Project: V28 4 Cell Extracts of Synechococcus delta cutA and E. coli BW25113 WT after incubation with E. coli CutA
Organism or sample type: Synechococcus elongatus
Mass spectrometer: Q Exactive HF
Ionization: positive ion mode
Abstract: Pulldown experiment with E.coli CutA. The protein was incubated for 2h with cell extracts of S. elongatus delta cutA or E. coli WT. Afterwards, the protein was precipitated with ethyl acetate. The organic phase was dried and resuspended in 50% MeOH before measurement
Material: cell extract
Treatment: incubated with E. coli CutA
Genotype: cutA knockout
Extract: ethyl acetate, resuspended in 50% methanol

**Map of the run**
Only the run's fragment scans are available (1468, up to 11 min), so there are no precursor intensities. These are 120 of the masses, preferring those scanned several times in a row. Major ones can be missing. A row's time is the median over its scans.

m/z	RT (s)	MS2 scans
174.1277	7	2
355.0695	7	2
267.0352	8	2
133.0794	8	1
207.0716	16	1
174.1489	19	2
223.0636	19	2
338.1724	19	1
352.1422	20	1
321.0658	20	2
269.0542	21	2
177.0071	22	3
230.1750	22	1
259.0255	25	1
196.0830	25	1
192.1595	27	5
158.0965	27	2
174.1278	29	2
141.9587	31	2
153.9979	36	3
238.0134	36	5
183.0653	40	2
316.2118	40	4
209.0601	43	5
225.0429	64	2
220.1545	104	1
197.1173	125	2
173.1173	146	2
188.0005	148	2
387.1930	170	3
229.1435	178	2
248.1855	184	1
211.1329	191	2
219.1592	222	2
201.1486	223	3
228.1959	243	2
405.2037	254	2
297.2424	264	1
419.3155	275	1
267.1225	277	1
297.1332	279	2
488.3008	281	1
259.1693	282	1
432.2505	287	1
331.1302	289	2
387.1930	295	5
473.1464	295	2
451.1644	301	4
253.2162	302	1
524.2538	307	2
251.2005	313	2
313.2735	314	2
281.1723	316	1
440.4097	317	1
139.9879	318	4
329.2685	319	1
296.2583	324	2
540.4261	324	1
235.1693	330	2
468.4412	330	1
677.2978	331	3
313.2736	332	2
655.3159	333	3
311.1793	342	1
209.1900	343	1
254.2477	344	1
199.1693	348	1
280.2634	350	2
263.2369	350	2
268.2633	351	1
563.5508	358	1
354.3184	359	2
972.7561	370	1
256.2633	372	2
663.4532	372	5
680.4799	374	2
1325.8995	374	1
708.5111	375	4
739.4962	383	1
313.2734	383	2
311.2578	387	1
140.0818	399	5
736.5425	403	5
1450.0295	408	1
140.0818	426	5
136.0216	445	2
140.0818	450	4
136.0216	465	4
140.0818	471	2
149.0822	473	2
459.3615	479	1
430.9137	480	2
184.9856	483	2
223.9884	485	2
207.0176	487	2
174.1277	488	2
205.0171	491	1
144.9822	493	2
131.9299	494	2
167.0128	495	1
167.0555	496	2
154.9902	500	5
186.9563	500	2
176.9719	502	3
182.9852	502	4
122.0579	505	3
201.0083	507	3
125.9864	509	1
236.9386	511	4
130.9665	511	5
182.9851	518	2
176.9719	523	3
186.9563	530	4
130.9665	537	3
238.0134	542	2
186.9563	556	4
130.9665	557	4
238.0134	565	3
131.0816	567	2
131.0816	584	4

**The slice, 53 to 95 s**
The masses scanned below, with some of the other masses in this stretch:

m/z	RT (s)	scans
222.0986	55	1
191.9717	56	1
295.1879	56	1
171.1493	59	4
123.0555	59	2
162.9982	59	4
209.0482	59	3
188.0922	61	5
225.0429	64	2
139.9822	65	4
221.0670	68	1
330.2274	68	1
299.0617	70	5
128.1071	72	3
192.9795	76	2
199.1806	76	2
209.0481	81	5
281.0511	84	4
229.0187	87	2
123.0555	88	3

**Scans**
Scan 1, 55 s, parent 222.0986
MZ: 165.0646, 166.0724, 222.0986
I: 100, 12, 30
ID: Tentatively Isosepiapterin, CCC(=O)C1=Nc2c([nH]c(N)nc2=O)NC1 (C9H11N5O2, [M+H]+). Likely class: Pteridines and derivatives.
Candidates, with the chance of each: 0.54 Isosepiapterin, CCC(=O)C1=Nc2c([nH]c(N)nc2=O)NC1 as [M+H]+; 0.03 Dihydrobiopterin, CC(O)C(O)C1=Nc2c([nH]c(N)nc2=O)NC1 as [M+H-H2O]+; 0.43 not listed

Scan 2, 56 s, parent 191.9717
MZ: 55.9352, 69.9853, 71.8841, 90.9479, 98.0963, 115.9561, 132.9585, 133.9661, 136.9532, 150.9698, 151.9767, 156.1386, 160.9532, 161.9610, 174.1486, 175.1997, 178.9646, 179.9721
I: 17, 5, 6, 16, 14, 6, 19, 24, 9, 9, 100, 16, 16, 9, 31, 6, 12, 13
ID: Likely inorganic or metal-containing ion.

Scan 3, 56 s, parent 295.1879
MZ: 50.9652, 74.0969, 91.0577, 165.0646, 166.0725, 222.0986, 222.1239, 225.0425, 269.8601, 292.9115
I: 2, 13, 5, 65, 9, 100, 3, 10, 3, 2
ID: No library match. Formula: undetermined. Low-mass fragments fit 166.0725 C6H8N5O+, 74.0969 C4H12N+.

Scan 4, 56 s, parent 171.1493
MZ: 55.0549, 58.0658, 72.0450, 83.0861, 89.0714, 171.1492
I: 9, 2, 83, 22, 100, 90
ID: C9H19N2O+; most likely C9H18N2O as [M+H]+. No structure assigned.
Candidates for C9H18N2O [M+H]+, with the chance of each: 0.28 3-Cyclohexyl-1,1-dimethylurea, CN(C)C(=O)NC1CCCCC1; 0.72 not listed

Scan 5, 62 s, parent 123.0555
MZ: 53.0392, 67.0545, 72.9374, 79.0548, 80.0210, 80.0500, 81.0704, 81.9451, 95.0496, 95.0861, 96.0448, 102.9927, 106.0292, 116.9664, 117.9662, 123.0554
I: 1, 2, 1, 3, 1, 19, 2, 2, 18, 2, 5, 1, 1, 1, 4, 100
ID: [M+H]+ of C6H6N2O, probably Nicotinamide, NC(=O)c1cccnc1.

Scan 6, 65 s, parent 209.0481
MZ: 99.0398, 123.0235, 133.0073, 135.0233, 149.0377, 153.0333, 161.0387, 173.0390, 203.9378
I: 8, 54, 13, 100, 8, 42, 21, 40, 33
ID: Reads as calcium adduct ion (CaC9H13O3+).

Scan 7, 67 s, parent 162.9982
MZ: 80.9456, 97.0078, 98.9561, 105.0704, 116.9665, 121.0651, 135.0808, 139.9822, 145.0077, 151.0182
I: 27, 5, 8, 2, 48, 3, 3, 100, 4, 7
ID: Likely inorganic or metal-containing ion.

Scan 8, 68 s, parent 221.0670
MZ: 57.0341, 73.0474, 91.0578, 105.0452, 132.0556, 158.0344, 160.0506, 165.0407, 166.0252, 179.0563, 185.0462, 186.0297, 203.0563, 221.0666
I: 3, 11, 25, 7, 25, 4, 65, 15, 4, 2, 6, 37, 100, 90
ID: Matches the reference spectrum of 6-propionylpteridine-2,4(1H,3H)-dione. Formula C9H8N4O3, ion [M+H]+, structure c1nc2[nH]c(=O)[nH]c(=O)c2nc1C(=O)CC. (Organoheterocyclic compounds / Pteridines and derivatives)

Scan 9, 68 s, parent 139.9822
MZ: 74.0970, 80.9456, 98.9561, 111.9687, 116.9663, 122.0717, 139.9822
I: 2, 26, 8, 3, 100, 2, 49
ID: Likely inorganic or metal-containing ion.

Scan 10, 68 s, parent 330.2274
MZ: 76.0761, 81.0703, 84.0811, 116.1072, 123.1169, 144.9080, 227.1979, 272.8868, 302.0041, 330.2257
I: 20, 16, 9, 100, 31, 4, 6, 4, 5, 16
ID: C17H32NO5+; most likely C17H31NO5 as [M+H]+. No structure assigned. Likely class: Fatty Acyls.
Candidates for C17H31NO5 [M+H]+, with the chance of each: 0.09 COCCN1C(C)(C)CC(OC(=O)CCCC(=O)O)CC1(C)C (in silico); 0.06 COCCN1C(C)(C)CC(OC(=O)CCC(=O)OC)CC1(C)C (in silico); 0.85 not listed

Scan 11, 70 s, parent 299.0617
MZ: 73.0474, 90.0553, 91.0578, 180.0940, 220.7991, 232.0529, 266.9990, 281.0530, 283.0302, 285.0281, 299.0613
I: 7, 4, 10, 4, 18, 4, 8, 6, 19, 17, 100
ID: Likely metal adduct ion.

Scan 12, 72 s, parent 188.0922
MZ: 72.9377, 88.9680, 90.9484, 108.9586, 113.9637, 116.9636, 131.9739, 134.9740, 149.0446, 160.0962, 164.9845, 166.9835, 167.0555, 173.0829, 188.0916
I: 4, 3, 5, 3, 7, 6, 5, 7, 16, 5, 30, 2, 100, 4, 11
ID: Likely siloxane background ion.

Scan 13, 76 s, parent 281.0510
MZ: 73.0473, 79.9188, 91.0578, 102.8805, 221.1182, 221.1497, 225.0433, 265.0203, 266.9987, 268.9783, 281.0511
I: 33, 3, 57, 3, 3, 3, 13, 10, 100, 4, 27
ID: Likely siloxane background ion.

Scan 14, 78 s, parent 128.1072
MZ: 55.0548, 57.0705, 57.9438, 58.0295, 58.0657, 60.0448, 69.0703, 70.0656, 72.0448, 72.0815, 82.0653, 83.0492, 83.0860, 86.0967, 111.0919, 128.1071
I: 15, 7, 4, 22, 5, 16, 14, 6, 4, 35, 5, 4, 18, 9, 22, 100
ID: Ion formula C7H14NO+; adduct and structure open.

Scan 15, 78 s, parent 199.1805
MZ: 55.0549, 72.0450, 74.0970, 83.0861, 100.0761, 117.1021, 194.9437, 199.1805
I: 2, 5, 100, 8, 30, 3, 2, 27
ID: C11H23N2O+; most likely C11H22N2O as [M+H]+. No structure assigned. Likely class: Organic carbonic acids and derivatives.
Candidates for C11H22N2O [M+H]+, with the chance of each: 0.20 3-cyclohexyl-1,1-diethylurea, CCN(CC)C(=O)NC1CCCCC1; 0.80 not listed

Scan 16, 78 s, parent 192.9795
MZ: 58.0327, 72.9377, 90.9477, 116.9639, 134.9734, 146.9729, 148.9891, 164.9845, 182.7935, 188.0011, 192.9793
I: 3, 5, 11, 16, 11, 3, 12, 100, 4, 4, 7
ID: Likely inorganic or metal-containing ion.

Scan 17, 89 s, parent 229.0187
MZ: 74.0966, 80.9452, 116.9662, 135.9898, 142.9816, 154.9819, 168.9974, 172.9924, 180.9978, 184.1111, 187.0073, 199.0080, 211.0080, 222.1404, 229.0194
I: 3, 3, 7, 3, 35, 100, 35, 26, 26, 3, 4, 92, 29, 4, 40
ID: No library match. Formula: undetermined. Precursor loses H2O to 211.0080, CH2O to 199.0080, C2H4O2 to 168.9974.

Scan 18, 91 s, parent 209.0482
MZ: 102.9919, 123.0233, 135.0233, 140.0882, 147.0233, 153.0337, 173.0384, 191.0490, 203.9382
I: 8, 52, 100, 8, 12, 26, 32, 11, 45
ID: Reads as calcium adduct ion (CaC9H13O3+).

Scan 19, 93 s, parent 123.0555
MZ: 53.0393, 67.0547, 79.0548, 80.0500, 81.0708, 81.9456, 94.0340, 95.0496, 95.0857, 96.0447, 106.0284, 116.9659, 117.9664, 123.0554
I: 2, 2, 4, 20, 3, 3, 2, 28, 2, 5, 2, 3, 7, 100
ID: Ion formula C6H7N2O+; adduct and structure open.

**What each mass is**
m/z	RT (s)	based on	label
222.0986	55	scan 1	tentatively Isosepiapterin, C9H11N5O2 [M+H]+
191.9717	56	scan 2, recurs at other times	probably an inorganic or metal-containing ion (perhaps background, or a peak's tail)
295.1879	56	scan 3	unassigned
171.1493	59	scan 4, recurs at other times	probably C9H18N2O [M+H]+ (perhaps background, or a peak's tail)
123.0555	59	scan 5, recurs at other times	likely Nicotinamide, C6H6N2O [M+H]+ (perhaps background, or a peak's tail)
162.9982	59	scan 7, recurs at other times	probably an inorganic or metal-containing ion (perhaps background, or a peak's tail)
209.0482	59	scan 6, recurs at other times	probably a calcium adduct ion (perhaps background, or a peak's tail)
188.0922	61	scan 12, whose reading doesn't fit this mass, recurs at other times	unassigned (perhaps background, or a peak's tail)
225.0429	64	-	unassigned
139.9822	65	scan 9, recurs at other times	probably an inorganic or metal-containing ion (perhaps background, or a peak's tail)
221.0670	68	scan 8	putatively 6-propionylpteridine-2,4(1H,3H)-dione, C9H8N4O3 [M+H]+
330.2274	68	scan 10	probably C17H31NO5 [M+H]+
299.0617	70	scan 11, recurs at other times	probably a metal adduct ion (perhaps background, or a peak's tail)
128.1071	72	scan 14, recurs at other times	C7H14NO+ (perhaps background, or a peak's tail)
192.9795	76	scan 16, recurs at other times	probably an inorganic or metal-containing ion (perhaps background, or a peak's tail)
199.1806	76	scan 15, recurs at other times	probably C11H22N2O [M+H]+ (perhaps background, or a peak's tail)
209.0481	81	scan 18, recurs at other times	probably a calcium adduct ion (perhaps background, or a peak's tail)
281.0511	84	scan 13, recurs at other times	probably a siloxane background ion (perhaps background, or a peak's tail)
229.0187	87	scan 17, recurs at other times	unassigned (perhaps background, or a peak's tail)
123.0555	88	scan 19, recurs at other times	probably C6H7N2O+ (perhaps background, or a peak's tail)